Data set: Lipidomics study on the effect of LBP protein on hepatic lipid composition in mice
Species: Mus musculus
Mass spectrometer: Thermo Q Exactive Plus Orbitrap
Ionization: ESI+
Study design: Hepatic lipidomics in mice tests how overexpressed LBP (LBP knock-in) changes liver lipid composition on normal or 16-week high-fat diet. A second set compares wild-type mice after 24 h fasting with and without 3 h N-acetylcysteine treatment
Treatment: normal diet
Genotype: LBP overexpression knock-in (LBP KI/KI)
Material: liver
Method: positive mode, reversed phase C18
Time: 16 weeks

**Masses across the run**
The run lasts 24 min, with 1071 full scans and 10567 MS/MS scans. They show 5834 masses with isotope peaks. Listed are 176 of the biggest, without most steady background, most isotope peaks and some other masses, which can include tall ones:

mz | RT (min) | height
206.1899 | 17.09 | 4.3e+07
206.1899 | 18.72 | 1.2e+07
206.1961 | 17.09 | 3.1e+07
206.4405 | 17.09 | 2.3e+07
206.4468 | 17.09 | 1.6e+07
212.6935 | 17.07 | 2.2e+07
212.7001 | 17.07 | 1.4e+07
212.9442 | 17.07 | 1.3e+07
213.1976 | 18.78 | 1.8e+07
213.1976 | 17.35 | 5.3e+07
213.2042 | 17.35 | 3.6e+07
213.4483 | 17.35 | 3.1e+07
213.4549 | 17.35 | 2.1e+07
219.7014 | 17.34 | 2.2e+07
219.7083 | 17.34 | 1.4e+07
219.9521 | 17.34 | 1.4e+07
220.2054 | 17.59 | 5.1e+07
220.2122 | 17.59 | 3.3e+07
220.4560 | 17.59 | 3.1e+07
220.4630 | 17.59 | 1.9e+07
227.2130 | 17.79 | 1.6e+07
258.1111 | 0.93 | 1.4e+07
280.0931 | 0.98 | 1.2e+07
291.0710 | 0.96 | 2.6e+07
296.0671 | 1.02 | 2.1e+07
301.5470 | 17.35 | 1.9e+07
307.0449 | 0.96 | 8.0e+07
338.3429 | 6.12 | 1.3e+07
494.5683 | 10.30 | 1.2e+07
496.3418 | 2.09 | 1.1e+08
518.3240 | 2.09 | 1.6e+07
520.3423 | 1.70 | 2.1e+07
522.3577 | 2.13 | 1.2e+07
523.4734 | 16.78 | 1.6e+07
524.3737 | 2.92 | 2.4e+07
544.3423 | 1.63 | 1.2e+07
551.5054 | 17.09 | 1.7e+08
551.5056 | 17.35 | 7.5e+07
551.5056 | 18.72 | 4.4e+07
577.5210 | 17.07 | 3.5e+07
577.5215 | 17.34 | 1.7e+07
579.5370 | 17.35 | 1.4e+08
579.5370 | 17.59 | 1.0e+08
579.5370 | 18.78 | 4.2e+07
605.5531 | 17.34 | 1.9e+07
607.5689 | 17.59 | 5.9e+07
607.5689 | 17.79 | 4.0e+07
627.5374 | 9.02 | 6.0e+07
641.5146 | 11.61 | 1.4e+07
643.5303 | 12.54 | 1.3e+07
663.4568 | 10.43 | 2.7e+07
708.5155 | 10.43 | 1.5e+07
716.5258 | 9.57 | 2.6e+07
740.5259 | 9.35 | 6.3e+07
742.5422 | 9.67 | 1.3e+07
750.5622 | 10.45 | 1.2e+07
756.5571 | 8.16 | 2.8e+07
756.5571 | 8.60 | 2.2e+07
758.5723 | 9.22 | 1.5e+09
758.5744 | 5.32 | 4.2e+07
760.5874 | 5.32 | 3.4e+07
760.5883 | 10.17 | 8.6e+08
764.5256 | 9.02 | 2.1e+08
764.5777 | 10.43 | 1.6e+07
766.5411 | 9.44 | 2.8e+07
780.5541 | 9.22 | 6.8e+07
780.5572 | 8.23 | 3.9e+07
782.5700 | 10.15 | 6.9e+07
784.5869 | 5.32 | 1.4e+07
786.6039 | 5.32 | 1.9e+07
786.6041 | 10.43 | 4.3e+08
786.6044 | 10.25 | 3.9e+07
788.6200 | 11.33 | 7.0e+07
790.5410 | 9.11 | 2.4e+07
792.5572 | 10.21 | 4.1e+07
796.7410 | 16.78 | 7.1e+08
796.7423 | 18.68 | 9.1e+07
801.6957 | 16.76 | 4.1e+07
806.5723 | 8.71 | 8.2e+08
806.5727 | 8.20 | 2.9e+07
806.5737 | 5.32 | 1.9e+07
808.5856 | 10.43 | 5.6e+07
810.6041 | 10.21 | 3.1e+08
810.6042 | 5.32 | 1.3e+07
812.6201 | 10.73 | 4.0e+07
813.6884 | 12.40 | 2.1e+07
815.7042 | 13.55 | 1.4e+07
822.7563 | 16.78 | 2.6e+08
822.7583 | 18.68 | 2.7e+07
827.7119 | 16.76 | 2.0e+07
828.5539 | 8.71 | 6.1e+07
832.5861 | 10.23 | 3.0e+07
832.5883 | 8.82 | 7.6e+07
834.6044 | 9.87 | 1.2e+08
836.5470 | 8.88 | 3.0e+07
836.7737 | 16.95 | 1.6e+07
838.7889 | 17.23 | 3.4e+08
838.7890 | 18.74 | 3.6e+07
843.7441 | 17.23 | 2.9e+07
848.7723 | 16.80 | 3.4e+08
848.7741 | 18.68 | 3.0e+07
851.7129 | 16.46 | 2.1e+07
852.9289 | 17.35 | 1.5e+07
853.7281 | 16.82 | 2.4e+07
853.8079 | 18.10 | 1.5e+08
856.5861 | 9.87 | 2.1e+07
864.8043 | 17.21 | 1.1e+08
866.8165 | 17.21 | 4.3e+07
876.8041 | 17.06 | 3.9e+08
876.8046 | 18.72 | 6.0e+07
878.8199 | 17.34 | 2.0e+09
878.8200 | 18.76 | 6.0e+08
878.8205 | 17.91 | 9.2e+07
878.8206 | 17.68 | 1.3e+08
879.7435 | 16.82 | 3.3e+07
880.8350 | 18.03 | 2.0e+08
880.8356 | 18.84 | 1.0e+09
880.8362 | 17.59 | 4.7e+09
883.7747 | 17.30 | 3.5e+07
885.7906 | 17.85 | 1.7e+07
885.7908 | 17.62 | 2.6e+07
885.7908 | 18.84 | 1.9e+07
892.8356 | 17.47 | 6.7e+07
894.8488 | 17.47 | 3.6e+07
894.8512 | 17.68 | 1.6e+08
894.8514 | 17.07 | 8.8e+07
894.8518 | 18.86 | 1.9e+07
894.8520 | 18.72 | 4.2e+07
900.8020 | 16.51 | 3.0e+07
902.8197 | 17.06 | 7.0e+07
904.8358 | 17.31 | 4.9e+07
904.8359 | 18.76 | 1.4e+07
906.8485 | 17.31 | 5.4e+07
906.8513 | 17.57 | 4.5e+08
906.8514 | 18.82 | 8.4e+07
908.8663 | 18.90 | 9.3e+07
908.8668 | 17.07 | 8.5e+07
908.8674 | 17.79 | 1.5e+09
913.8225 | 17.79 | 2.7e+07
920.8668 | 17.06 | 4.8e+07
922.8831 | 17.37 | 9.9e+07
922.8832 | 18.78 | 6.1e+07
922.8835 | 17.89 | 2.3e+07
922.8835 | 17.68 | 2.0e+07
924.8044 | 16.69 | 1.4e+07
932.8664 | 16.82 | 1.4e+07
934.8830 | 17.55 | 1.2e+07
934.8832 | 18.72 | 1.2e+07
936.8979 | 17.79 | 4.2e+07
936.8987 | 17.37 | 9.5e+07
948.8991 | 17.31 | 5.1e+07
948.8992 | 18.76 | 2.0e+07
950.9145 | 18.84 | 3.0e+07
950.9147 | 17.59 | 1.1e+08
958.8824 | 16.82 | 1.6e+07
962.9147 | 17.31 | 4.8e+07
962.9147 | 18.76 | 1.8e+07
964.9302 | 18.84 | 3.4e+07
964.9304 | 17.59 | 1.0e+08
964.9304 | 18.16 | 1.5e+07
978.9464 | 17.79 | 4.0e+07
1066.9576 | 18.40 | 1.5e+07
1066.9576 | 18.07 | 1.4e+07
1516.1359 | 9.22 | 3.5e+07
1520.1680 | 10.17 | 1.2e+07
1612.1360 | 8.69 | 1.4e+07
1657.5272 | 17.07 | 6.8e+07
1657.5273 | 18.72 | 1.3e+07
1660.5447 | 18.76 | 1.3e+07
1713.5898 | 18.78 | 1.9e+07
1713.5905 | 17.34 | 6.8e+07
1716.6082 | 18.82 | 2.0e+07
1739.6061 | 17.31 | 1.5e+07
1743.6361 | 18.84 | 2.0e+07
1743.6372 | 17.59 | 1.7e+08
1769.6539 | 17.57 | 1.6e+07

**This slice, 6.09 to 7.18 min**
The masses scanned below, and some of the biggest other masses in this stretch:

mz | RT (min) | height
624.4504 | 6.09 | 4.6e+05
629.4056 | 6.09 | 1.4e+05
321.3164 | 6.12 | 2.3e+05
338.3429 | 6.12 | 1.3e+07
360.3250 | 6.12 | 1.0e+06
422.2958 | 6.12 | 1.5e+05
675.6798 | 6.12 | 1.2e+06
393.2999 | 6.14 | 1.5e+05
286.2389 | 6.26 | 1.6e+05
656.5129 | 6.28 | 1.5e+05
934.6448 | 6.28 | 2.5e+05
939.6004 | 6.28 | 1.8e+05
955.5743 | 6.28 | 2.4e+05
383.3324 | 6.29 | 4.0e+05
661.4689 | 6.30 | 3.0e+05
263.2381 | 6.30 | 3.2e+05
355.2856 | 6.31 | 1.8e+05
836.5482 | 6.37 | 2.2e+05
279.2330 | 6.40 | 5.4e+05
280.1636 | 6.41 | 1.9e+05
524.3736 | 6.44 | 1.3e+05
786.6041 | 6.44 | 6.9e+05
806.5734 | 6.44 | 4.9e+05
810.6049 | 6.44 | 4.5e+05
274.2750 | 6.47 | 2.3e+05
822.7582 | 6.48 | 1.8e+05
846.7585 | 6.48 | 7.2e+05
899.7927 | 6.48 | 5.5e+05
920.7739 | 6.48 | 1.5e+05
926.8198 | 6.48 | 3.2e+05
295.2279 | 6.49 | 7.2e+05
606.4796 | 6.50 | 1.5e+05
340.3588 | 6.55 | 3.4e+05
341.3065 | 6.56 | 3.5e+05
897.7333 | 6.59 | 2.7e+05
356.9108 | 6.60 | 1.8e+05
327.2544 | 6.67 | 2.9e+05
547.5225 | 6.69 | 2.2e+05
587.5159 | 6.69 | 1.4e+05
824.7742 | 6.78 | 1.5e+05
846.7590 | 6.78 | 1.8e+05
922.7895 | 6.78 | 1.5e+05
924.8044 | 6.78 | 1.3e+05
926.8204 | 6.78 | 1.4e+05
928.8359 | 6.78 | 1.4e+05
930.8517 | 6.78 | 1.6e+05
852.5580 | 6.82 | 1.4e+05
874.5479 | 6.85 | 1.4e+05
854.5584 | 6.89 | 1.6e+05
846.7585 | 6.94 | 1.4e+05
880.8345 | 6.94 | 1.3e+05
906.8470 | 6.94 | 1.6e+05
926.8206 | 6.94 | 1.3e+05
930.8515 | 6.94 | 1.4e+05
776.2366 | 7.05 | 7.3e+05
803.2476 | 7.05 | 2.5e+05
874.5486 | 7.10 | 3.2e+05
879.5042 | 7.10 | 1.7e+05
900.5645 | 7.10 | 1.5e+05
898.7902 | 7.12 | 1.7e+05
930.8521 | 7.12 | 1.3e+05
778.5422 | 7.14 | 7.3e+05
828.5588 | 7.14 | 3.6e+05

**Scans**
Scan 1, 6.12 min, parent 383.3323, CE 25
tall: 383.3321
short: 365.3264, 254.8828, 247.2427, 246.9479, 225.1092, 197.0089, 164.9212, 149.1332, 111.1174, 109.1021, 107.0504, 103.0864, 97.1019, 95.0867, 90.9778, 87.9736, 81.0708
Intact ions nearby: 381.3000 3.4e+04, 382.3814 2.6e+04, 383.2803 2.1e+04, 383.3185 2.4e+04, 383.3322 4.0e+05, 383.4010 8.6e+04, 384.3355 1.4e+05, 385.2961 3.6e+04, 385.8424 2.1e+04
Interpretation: Composition C27H43O+; not identified further. (p = 0.99).
Peak assignments:
  383.3321 C27H43O+ (precursor)
  149.1332 C11H17+
  111.1174 C8H15+
  109.1021 C8H13+
  107.0504 C7H7O+
  97.1019 C7H13+
  95.0867 C7H11+
  81.0708 C6H9+
Chance of each structure:
  20% 3,5-cholestadien-7-one, CC(C)CCCC(C)C1CCC2C3C(=O)C=C4C=CCCC4(C)C3CCC12C as [M+H]+
  12% CC(C)CCCC(C)C1CCC2C3=CC=C4CC(=O)CCC4(C)C3CCC21C as [M+H]+
  6% 7-Oxocholesterol, CC(C)CCCC(C)C1CCC2C3C(=O)C=C4CC(O)CCC4(C)C3CCC12C as [M+H-H2O]+
  5% CC(C)CCCC(C)C1CCC2C3C(C=O)=C4C=CCCC4(C)C3CCC12C as [M+H]+
  3% CC(C)CCCC(C)C1CCC2C3CC(=O)C4=CC=CCC4(C)C3CCC12C as [M+H]+
  54% not listed

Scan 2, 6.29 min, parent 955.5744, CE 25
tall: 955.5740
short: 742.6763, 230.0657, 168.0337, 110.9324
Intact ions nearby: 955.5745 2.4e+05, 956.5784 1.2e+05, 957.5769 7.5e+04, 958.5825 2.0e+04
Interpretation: Ion formula probably C56H84KO10+. Another ion of the same compound would help confirm this.

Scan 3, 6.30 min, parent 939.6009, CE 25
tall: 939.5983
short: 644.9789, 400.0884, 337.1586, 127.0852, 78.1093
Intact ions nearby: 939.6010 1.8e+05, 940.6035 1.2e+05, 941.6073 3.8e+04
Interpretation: Appears at about the same time as scan 2, and together they fit one molecule, C56H84O10, as [M+K]+ there and [M+Na]+ here. The ion is then C56H84NaO10+.

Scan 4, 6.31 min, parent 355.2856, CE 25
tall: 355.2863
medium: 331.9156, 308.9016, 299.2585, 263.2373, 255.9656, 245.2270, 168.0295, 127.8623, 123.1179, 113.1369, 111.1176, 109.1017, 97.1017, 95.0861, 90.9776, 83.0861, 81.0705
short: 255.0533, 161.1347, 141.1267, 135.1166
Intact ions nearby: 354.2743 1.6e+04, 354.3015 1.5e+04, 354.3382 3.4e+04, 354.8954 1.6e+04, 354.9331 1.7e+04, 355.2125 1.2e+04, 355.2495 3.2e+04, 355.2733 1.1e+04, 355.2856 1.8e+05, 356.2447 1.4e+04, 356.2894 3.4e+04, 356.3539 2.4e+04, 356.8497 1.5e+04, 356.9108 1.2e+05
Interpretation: Composition C21H39O4+; not identified further. This scan alone may not settle the call.

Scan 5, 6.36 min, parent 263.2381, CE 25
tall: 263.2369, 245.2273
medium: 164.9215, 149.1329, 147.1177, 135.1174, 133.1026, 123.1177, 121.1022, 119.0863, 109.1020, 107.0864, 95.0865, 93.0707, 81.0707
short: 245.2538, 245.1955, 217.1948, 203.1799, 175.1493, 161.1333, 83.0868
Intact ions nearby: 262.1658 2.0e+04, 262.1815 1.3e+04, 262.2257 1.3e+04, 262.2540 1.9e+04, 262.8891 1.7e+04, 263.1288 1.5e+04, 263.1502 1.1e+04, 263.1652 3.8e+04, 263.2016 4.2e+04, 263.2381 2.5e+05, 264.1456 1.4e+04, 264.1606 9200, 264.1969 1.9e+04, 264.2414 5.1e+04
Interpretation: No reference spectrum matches. No confident formula. Fragments with one fitting formula: 161.1333 C12H17+, 147.1177 C11H15+, 135.1174 C10H15+, 133.1026 C10H13+, 123.1177 C9H15+, 121.1022 C9H13+, 119.0863 C9H11+, 109.1020 C8H13+, 107.0864 C8H11+, 95.0865 C7H11+, 93.0707 C7H9+, 83.0868 C6H11+, 81.0707 C6H9+.

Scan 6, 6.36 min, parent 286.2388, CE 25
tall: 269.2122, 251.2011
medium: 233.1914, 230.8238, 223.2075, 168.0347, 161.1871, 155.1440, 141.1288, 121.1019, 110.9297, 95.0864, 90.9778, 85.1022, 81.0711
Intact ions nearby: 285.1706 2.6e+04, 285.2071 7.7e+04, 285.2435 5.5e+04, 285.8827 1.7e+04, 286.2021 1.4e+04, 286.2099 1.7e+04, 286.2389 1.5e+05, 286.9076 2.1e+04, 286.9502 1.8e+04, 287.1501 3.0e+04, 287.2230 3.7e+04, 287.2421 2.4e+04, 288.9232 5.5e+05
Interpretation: C16H32NO3+; most likely C16H28O3 as [M+NH4]+. No structure assigned.

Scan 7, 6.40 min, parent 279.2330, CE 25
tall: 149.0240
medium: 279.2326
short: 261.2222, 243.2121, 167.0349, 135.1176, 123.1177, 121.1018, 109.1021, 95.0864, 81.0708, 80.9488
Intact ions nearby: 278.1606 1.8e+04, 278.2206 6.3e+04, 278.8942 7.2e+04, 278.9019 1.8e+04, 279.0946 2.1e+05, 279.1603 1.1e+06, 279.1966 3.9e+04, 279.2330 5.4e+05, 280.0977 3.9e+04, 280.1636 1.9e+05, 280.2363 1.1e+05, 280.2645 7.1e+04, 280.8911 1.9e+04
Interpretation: Composition C18H31O2+; not identified further. Some main peaks are unassigned, so the spectrum may be mixed. The spectrum may be mixed.

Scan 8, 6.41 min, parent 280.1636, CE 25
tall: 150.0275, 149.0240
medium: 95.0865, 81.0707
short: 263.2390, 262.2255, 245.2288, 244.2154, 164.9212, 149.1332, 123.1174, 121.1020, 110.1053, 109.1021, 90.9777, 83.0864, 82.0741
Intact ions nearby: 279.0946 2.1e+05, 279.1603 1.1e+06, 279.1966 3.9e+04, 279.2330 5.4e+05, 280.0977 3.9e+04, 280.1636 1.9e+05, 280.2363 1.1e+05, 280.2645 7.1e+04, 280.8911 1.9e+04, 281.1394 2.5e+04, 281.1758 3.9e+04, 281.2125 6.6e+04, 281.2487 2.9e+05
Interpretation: Composition C16H23O4+; not identified further. What was isolated is the M+1 isotope of that ion. (p = 0.98) The spectrum may be mixed.

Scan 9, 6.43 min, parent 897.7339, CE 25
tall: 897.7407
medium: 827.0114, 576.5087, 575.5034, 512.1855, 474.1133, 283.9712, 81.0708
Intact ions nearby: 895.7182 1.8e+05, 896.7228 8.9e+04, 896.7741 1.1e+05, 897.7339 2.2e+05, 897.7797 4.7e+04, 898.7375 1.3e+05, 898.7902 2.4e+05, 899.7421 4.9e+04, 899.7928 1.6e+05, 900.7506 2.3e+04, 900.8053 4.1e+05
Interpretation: Composition C55H102KO6+; not identified further. Another ion of the same compound would help confirm this.

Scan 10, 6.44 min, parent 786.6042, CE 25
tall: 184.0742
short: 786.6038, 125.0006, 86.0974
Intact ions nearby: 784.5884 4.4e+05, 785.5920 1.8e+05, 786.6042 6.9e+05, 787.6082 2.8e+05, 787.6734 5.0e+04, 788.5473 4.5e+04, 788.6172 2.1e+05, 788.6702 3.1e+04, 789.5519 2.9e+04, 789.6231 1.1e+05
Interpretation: Composition C44H85NO8P+; not identified further. (p = 1.00). Class: Glycerophospholipids.
Peak assignments:
  786.6038 C44H85NO8P+ (precursor)
  184.0742 C5H15NO4P+
  86.0974 C5H12N+

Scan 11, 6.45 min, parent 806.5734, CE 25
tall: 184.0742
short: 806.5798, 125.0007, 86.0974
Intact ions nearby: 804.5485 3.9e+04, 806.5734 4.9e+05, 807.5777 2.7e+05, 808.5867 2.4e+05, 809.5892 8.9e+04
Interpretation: Lipid: PC 38:6 (C46H80NO8P, [M+H]+).
Peak assignments:
  806.5798 C46H81NO8P+ (precursor)
  184.0742 C5H15NO4P+
  86.0974 C5H12N+

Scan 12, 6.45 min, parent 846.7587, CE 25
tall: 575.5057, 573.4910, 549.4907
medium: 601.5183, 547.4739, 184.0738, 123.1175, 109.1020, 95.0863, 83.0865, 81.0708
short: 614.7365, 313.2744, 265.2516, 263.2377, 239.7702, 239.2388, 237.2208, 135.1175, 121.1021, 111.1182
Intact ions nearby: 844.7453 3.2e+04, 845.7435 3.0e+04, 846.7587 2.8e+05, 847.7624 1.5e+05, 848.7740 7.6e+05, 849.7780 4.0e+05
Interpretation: triacylglycerol; TG 50:3; C53H96O6; [M+NH4]+.
Peak assignments:
  573.4910 C37H65O4+
  549.4907 C35H65O4+
  239.2388 C16H31O+
  135.1175 C10H15+
  123.1175 C9H15+
  121.1021 C9H13+
  111.1182 C8H15+
  109.1020 C8H13+
  95.0863 C7H11+
  83.0865 C6H11+
  81.0708 C6H9+

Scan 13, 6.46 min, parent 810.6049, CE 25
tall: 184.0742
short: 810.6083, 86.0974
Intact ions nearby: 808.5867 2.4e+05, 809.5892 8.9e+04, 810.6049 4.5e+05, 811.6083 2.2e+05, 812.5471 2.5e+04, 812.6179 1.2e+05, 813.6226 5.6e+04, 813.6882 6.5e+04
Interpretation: [M+H]+ of PC 38:4, C46H84NO8P (rule-based lipid annotation). Sum composition; the individual chains are not resolved.
Peak assignments:
  810.6083 C46H85NO8P+ (precursor)
  184.0742 C5H15NO4P+

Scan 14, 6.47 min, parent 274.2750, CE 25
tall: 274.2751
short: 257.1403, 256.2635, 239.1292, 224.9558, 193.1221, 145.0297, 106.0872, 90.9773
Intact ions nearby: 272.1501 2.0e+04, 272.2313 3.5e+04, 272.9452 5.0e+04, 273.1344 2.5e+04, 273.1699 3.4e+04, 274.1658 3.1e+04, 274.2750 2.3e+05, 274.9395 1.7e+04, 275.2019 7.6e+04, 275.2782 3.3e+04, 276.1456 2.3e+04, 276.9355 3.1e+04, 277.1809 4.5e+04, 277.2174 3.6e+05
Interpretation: Composition C16H36NO2+; not identified further. This scan alone may not settle the call.

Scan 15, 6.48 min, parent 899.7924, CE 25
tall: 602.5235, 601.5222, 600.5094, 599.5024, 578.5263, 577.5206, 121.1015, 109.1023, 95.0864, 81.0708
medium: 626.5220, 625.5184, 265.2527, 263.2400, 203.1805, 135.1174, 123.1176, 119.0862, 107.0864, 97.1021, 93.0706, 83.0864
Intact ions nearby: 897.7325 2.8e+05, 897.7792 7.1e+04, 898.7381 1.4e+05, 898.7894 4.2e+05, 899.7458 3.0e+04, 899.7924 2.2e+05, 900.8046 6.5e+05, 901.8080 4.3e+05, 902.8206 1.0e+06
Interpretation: Composition C57H104NO6+; not identified further. (p = 0.98) Class: Glycerolipids. What was isolated is the M+1 isotope of that ion.

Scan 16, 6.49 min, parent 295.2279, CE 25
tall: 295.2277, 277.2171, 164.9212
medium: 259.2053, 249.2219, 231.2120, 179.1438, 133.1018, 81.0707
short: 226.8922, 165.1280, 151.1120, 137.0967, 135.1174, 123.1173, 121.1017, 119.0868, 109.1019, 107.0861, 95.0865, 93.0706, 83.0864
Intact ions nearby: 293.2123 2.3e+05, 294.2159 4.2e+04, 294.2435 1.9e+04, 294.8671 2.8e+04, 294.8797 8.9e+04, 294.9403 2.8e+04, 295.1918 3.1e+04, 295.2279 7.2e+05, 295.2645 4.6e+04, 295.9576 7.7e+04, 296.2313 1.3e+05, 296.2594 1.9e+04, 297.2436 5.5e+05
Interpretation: Composition C18H31O3+; not identified further.

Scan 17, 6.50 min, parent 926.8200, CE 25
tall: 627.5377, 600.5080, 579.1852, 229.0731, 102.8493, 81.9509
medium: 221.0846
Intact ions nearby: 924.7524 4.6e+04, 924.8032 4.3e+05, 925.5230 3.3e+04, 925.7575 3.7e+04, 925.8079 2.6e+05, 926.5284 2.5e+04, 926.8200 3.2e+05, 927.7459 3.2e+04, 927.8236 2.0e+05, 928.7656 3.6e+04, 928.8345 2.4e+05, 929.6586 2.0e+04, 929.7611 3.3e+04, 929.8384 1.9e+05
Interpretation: Ion formula probably C59H108NO6+.

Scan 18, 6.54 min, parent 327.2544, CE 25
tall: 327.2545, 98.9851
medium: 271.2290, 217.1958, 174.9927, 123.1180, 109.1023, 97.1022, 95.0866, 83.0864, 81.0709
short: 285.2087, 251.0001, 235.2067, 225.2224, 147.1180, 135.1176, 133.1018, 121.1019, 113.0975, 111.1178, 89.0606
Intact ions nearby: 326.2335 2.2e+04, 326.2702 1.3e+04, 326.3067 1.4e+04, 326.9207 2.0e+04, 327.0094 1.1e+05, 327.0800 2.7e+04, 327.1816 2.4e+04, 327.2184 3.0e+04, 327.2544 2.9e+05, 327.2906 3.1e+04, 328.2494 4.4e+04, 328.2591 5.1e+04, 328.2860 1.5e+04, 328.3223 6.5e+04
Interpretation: Composition C19H35O4+; not identified further. This scan alone may not settle the call.

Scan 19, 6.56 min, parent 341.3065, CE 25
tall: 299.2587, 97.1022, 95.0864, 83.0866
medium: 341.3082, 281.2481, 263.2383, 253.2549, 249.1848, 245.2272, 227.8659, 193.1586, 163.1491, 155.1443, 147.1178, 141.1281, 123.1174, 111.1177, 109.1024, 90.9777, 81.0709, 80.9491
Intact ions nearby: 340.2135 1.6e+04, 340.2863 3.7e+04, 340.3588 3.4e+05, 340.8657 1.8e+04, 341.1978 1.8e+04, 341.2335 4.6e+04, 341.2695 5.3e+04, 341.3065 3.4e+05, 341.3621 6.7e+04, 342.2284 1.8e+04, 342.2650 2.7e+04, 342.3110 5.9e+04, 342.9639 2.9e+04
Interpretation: C21H41O3+; most likely C21H40O3 as [M+H]+. No structure assigned. (p = 0.82).
Peak assignments:
  341.3082 C21H41O3+ (precursor)
  263.2383 C18H31O+
  253.2549 C17H33O+ (loss of C4H8O2)
  163.1491 C12H19+
  155.1443 C10H19O+ (loss of C11H22O2)
  147.1178 C11H15+
  141.1281 C9H17O+
  123.1174 C9H15+
  111.1177 C8H15+
  109.1024 C8H13+
  97.1022 C7H13+
  95.0864 C7H11+
  83.0866 C6H11+
  81.0709 C6H9+

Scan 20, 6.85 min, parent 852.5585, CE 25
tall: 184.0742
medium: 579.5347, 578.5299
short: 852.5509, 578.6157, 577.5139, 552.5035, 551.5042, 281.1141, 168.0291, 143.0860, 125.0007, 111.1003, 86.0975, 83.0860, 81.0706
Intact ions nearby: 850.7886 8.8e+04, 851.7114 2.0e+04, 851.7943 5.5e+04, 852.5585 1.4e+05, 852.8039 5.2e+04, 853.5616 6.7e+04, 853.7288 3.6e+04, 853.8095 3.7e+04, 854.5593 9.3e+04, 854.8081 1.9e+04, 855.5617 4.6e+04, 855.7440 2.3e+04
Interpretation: [M+H]+ of PC 42:11, C50H78NO8P (rule-based lipid annotation).
Peak assignments:
  552.5035 C34H66NO4+
  184.0742 C5H15NO4P+
  125.0007 C2H6O4P+
  86.0975 C5H12N+

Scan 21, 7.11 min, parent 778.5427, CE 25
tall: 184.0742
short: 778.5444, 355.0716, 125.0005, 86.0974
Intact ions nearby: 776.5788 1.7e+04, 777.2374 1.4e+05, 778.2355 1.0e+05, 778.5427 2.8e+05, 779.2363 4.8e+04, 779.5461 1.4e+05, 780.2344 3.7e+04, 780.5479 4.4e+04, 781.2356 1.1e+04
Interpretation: phosphatidylcholine; PC 36:6; C44H76NO8P; [M+H]+.
Peak assignments:
  778.5444 C44H77NO8P+ (precursor)
  184.0742 C5H15NO4P+
  86.0974 C5H12N+

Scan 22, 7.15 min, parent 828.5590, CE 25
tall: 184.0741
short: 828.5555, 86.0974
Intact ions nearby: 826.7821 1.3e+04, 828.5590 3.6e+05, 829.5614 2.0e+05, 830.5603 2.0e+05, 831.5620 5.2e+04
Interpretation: phosphatidylcholine; PC 40:9; C48H78NO8P; [M+H]+.
Peak assignments:
  828.5555 C48H79NO8P+ (precursor)
  184.0741 C5H15NO4P+
  86.0974 C5H12N+

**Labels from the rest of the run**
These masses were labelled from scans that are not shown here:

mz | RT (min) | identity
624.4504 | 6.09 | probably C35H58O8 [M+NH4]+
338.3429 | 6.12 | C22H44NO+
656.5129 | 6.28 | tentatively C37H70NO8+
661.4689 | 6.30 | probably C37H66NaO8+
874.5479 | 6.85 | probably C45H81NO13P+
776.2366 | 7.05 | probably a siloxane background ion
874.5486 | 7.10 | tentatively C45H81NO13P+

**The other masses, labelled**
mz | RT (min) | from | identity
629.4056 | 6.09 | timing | probably [M+Na]+ of the molecule that gives 624.4504 (C35H58O8)
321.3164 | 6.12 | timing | probably [M+H-NH3]+ of the molecule that gives 338.3429 (C22H43NO)
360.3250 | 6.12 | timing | probably [M+Na]+ of the molecule that gives 338.3429 (C22H43NO)
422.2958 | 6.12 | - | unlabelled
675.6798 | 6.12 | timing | probably [2M+H]+ of the molecule that gives 338.3429 (C22H43NO)
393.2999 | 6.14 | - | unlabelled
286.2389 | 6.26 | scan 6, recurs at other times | probably C16H28O3 [M+NH4]+ (perhaps background, or a peak's tail)
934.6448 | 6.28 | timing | probably [M+NH4]+ of the molecule that gives 955.5743 (tentatively C56H84O10)
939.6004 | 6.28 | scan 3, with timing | probably [M+Na]+ of the molecule that gives 955.5743 (tentatively C56H84O10)
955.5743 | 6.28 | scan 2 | tentatively C56H84KO10+, which with 939.6004 and 934.6448 fits [M+K]+ of C56H84O10
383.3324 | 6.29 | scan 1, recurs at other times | C27H43O+ (perhaps background, or a peak's tail)
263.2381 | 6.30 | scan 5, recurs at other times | unlabelled (perhaps background, or a peak's tail)
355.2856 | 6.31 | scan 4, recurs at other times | probably C21H39O4+ (perhaps background, or a peak's tail)
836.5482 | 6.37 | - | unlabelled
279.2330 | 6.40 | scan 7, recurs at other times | probably C18H31O2+ (the spectrum may be mixed) (perhaps background, or a peak's tail)
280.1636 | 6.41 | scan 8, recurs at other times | perhaps an isotope peak of C16H23O4+ (perhaps background, or a peak's tail)
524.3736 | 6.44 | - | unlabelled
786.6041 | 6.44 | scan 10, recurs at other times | C44H85NO8P+ (perhaps background, or a peak's tail)
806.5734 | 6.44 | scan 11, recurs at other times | PC 38:6, C46H80NO8P [M+H]+ (perhaps background, or a peak's tail)
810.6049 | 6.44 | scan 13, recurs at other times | PC 38:4, C46H84NO8P [M+H]+ (perhaps background, or a peak's tail)
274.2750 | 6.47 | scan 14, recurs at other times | probably C16H36NO2+ (perhaps background, or a peak's tail)
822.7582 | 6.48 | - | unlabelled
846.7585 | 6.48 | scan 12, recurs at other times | TG 50:3, C53H96O6 [M+NH4]+ (perhaps background, or a peak's tail)
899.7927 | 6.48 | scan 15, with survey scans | probably an isotope peak of 898.7896
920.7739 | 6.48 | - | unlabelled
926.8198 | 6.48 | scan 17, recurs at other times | tentatively C59H108NO6+ (perhaps background, or a peak's tail)
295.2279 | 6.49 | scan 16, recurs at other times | probably C18H31O3+ (perhaps background, or a peak's tail)
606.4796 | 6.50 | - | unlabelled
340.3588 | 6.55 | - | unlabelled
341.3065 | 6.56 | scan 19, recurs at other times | probably C21H40O3 [M+H]+ (perhaps background, or a peak's tail)
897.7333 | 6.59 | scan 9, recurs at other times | probably C55H102KO6+ (perhaps background, or a peak's tail)
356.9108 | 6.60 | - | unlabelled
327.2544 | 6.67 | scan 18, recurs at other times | probably C19H35O4+ (perhaps background, or a peak's tail)
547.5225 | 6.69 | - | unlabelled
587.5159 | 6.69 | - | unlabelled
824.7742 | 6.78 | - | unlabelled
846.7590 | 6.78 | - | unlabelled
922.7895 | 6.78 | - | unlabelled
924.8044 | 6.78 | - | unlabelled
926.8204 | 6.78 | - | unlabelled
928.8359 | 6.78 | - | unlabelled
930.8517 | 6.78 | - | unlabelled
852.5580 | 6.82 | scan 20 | PC 42:11, C50H78NO8P [M+H]+
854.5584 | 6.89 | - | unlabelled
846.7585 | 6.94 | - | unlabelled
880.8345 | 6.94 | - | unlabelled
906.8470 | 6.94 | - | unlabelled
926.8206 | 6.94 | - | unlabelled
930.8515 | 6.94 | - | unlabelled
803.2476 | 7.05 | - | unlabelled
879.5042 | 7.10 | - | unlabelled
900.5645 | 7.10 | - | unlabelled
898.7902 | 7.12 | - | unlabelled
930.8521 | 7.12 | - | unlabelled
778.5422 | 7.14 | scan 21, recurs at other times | PC 36:6, C44H76NO8P [M+H]+ (perhaps background, or a peak's tail)
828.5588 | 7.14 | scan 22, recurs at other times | PC 40:9, C48H78NO8P [M+H]+ (perhaps background, or a peak's tail)

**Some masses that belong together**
- At 6.09 min, 2 masses probably come from one molecule, C35H58O8: 624.4504 [M+NH4]+ and 629.4056 [M+Na]+.
- At 6.12 min, 4 masses probably come from one molecule, C22H43NO: 338.3429 [M+H]+, 360.3250 [M+Na]+, 675.6798 [2M+H]+ and 321.3164 [M+H-NH3]+.
- At 6.28 min, 3 masses probably come from one molecule, C56H84O10: 955.5743 [M+K]+, 939.6004 [M+Na]+ and 934.6448 [M+NH4]+.